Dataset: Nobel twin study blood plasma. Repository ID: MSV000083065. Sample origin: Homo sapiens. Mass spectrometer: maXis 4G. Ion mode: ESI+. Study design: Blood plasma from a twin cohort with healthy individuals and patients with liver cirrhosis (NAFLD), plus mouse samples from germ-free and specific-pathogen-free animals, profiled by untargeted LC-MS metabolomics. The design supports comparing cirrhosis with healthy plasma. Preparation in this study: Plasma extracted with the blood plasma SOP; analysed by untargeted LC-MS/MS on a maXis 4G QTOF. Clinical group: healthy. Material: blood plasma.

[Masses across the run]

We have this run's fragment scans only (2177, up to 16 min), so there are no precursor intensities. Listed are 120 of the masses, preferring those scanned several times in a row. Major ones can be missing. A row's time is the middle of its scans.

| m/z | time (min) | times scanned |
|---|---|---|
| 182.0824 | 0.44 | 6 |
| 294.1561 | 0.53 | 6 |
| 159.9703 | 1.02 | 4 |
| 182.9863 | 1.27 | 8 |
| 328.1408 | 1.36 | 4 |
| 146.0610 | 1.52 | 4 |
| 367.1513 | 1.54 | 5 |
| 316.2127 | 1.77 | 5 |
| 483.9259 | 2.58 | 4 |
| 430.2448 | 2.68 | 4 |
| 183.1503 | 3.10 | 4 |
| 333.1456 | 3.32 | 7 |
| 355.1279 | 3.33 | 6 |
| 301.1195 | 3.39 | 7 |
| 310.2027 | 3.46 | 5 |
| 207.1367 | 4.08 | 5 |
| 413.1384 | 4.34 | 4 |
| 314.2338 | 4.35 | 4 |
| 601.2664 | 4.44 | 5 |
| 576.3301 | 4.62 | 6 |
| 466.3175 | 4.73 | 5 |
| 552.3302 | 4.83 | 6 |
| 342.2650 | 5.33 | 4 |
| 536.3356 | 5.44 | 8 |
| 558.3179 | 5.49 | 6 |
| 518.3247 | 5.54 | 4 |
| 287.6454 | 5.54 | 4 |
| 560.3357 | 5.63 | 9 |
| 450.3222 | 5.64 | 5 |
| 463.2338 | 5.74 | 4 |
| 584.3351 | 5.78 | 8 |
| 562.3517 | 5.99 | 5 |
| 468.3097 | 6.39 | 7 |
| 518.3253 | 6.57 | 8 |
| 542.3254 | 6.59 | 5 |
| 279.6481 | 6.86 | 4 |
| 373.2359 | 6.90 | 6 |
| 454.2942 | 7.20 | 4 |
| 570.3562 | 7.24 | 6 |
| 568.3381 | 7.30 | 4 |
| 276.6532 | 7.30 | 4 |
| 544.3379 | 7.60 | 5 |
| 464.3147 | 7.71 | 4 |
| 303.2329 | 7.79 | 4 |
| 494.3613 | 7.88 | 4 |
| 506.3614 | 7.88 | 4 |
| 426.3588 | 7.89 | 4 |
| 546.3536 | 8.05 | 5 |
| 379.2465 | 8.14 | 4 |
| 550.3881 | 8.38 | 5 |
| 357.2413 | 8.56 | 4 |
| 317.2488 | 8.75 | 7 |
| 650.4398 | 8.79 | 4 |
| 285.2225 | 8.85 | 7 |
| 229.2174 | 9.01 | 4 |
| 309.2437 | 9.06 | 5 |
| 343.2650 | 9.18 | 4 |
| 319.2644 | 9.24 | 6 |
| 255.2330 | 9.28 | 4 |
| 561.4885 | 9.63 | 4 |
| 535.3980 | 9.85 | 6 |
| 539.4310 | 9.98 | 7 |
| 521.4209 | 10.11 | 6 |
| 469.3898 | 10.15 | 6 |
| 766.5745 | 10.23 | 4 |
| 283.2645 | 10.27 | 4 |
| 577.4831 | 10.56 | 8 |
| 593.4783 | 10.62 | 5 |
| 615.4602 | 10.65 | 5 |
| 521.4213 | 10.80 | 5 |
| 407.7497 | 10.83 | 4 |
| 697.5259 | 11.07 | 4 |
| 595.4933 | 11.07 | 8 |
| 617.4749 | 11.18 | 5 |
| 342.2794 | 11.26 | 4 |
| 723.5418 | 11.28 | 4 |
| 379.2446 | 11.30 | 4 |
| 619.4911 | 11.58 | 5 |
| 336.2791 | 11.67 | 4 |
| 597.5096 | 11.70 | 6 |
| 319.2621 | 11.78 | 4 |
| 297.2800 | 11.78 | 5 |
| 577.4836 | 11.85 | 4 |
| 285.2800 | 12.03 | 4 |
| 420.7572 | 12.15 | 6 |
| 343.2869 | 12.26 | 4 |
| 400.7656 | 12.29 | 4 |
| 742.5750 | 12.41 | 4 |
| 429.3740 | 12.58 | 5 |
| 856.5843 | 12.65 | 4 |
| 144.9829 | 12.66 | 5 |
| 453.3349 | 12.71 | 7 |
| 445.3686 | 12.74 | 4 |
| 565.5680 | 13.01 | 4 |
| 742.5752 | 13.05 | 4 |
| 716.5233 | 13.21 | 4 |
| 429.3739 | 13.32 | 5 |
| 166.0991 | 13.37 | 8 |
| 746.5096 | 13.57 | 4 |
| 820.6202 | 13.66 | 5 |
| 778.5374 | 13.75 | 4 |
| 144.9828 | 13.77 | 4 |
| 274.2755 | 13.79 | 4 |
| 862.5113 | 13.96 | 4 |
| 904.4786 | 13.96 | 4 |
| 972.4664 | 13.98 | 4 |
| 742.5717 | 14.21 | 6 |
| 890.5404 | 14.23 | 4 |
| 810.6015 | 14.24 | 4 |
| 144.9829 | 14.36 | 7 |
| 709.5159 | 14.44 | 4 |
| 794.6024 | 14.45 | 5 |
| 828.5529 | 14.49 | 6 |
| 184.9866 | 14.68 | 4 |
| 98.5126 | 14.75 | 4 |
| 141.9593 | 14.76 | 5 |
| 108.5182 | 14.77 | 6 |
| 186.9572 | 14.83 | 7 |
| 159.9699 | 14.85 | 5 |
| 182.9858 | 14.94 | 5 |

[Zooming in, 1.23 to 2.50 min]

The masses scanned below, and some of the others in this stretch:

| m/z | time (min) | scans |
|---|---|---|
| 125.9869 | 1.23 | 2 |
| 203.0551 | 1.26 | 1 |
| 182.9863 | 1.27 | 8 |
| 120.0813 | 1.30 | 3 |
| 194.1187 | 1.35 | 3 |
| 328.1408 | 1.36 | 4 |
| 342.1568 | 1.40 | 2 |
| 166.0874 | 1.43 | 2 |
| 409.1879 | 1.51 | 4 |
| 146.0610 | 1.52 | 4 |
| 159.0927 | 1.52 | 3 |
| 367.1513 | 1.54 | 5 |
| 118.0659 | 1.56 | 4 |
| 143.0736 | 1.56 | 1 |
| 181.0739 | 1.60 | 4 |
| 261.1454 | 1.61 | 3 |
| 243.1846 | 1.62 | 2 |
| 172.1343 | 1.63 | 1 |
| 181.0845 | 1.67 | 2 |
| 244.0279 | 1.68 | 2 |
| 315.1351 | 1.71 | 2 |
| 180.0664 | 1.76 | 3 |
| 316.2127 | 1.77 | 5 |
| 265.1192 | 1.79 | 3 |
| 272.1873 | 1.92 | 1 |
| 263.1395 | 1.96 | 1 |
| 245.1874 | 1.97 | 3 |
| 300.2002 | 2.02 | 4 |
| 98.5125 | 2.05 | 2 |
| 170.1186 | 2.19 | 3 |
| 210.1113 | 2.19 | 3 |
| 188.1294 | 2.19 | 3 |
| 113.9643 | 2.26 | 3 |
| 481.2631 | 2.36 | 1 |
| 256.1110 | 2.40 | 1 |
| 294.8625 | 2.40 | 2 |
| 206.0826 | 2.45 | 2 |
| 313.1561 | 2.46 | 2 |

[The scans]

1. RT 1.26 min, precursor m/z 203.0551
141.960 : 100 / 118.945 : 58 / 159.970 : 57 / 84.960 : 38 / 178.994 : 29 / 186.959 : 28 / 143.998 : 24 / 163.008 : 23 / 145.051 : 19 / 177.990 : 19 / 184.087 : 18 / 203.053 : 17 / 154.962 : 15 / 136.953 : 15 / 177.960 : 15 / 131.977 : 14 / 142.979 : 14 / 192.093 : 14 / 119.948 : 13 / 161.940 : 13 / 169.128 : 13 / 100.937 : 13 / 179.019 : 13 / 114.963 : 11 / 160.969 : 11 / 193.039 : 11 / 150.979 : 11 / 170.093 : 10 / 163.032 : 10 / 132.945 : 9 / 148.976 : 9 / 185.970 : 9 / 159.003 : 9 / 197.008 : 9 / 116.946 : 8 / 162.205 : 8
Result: Ion formula probably C7H8N4NaO2+. This ion alone may not settle the call. Much of the strong signal is not assigned to this ion.

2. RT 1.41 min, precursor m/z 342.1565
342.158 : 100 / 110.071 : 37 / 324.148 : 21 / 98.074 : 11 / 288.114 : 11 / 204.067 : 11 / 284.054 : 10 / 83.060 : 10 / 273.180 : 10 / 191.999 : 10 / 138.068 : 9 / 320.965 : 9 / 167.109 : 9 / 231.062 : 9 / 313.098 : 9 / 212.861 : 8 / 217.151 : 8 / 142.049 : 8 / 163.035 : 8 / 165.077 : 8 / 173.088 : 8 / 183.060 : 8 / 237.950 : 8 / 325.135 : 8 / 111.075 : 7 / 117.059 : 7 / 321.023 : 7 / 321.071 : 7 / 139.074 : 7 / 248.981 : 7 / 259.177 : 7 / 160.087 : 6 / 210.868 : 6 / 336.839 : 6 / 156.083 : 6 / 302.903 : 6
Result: Ion formula probably C17H20N5O3+.

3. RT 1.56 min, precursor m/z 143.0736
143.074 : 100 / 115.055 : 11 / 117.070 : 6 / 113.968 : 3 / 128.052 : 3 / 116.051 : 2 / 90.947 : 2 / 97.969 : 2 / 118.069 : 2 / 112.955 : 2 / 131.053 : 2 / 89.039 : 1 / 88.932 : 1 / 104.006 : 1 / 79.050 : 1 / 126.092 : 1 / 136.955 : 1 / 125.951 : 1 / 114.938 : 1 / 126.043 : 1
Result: Small ions: 116.051 C8H6N+, 115.055 C9H7+, 89.039 C7H5+. No formula scored well. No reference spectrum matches.

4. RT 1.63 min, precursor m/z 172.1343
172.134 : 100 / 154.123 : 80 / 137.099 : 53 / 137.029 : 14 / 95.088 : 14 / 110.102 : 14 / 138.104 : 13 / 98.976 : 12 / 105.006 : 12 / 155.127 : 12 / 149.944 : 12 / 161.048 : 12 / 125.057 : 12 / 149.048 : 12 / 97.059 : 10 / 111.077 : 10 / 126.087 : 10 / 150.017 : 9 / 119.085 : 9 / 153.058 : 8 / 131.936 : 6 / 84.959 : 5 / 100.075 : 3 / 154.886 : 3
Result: [M+H]+ of C9H17NO2; a weak lead is gabapentin, NCC1(CC(=O)O)CCCCC1 or something close to it.

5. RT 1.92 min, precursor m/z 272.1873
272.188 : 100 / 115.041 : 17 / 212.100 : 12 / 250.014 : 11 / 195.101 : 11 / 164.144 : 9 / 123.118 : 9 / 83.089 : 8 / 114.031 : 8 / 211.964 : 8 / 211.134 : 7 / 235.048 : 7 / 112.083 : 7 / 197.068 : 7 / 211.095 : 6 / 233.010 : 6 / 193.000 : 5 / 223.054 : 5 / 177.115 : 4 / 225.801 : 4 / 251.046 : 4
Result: Ion formula probably C14H26NO4+. A better scan would help confirm this.

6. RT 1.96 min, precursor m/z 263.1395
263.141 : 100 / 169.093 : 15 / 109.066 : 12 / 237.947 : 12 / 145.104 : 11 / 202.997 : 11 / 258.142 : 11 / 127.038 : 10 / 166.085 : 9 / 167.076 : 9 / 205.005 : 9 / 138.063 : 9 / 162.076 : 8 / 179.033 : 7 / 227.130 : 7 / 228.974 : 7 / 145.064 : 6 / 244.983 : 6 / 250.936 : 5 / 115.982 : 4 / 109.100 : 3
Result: Ion formula probably C14H19N2O3+. A better scan would help confirm this.

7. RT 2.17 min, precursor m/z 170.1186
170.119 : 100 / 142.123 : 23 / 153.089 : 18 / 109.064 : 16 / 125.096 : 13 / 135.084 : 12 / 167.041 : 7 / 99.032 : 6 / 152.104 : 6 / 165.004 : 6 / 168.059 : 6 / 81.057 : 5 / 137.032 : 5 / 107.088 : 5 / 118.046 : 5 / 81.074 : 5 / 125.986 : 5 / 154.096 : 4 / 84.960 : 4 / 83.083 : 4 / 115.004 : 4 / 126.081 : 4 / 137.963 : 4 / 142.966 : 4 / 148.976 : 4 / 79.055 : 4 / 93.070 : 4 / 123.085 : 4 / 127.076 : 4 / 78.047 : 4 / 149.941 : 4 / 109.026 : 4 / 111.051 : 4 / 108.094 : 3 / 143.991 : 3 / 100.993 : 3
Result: Composition C9H16NO2+; not identified further.

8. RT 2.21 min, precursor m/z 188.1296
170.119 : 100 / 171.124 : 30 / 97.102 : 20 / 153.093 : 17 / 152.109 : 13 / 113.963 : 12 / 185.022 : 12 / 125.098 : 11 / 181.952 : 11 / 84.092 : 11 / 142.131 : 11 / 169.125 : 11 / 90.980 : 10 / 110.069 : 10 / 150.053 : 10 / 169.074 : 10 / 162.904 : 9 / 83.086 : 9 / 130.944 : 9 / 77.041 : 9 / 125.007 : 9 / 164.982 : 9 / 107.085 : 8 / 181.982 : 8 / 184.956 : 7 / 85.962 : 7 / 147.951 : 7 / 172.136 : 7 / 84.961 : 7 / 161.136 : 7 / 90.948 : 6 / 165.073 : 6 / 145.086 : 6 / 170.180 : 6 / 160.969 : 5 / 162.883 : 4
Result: Ion formula probably C9H18NO3+.

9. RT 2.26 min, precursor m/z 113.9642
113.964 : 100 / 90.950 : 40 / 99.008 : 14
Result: Likely inorganic or metal-containing ion. A better scan would help confirm this. (p = 0.69)

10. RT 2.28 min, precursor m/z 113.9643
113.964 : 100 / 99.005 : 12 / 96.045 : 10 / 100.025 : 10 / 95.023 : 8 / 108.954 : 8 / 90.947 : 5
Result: Likely inorganic or metal-containing ion. A better scan would help confirm this. (p = 0.63)

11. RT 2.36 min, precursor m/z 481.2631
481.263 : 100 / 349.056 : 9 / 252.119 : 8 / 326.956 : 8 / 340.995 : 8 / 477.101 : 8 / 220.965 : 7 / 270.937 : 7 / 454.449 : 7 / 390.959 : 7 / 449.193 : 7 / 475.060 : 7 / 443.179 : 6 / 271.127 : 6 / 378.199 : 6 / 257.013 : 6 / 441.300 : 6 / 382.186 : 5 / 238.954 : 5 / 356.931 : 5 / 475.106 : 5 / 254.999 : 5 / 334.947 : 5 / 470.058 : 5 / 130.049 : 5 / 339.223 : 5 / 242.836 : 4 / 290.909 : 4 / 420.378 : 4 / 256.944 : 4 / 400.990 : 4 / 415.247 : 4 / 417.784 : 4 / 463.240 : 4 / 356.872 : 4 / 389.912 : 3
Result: Ion formula probably C20H42NaO11+. This ion alone may not settle the call.

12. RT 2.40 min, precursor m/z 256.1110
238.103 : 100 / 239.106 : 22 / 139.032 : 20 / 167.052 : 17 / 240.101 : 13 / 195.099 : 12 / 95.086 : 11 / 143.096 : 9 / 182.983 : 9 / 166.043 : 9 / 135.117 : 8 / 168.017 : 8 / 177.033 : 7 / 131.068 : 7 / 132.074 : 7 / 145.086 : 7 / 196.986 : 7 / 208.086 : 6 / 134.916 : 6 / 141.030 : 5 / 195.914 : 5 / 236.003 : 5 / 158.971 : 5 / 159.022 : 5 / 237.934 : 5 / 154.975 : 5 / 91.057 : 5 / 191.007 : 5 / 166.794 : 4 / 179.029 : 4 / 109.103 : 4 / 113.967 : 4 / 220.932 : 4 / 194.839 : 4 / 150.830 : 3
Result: Composition C13H19ClNO2+; not identified further.

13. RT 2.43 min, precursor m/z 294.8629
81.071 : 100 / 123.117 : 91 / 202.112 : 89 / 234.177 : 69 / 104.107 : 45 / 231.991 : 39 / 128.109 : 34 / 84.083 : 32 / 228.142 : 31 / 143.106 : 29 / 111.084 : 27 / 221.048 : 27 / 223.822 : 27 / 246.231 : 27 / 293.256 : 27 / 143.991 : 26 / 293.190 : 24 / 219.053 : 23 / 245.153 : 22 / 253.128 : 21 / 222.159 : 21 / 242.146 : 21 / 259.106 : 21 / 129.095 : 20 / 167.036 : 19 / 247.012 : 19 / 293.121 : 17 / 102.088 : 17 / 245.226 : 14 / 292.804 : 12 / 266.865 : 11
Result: Small ions: 81.071 C6H9+. No formula scored well. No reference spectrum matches.

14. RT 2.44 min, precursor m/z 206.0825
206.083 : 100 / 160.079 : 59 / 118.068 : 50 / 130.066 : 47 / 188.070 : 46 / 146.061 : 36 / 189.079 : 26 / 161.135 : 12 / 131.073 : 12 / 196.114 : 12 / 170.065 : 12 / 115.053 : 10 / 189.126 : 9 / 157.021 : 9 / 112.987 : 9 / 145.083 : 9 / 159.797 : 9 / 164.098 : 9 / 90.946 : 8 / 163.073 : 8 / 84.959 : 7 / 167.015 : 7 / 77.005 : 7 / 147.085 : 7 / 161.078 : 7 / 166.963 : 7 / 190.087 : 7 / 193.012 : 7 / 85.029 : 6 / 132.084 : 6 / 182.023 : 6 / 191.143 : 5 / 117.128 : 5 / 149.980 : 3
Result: Composition C11H12NO3+; not identified further.

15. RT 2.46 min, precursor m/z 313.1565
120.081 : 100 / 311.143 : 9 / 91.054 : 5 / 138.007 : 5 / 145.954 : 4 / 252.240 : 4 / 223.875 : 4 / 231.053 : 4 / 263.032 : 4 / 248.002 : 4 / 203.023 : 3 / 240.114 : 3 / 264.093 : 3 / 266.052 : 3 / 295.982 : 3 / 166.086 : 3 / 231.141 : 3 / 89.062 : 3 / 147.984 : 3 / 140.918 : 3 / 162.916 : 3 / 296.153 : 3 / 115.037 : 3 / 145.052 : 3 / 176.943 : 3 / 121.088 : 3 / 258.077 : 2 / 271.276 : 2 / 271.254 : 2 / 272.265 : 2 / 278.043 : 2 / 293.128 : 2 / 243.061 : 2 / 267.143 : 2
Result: [M+H]+ of C18H20N2O3; a weak lead is Phe-Phe, NC(Cc1ccccc1)C(=O)NC(Cc1ccccc1)C(=O)O or something close to it. (p = 0.58). Class: Carboxylic acids and derivatives.
Peak assignments:
m/z 91.054 C7H7+
m/z 120.081 C8H10N+

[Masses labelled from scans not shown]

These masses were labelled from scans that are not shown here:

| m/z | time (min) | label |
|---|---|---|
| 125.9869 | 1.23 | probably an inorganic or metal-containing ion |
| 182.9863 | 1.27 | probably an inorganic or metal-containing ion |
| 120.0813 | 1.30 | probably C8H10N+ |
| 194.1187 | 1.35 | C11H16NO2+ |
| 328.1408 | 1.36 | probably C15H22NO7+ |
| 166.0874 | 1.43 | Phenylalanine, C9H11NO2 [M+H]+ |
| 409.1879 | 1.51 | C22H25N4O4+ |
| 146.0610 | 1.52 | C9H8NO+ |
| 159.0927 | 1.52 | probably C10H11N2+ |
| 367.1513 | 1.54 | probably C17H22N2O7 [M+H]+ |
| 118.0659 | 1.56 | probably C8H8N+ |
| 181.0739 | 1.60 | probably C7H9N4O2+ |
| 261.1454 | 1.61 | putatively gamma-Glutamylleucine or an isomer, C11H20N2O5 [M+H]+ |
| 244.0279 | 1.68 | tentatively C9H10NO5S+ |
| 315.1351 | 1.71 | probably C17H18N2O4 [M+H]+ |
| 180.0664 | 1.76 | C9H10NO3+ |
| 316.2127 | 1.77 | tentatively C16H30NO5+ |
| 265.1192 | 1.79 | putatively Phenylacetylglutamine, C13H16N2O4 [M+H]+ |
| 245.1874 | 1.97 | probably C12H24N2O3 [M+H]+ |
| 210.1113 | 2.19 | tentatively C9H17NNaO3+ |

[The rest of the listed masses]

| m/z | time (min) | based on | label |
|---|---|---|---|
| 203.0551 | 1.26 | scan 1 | tentatively C7H8N4NaO2+ (the spectrum may be mixed) |
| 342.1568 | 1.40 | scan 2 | tentatively C17H20N5O3+ |
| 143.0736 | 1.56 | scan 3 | unknown |
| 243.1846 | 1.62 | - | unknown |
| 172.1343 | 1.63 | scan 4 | tentatively gabapentin or an isomer, C9H17NO2 [M+H]+ |
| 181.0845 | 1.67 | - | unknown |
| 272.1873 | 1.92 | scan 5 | tentatively C14H26NO4+ |
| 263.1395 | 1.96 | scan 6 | tentatively C14H19N2O3+ |
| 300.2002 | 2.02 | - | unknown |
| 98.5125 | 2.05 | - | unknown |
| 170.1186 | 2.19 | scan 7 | probably C9H16NO2+ |
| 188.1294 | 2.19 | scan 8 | tentatively C9H18NO3+ |
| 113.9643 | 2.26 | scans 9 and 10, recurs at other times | probably an inorganic or metal-containing ion (perhaps background, or a peak's tail) |
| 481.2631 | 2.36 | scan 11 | tentatively C20H42NaO11+ |
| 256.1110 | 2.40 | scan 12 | probably C13H19ClNO2+ |
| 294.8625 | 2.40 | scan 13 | unknown |
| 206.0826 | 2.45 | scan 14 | probably C11H12NO3+ |
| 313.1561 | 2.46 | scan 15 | tentatively Phe-Phe or an isomer, C18H20N2O3 [M+H]+ |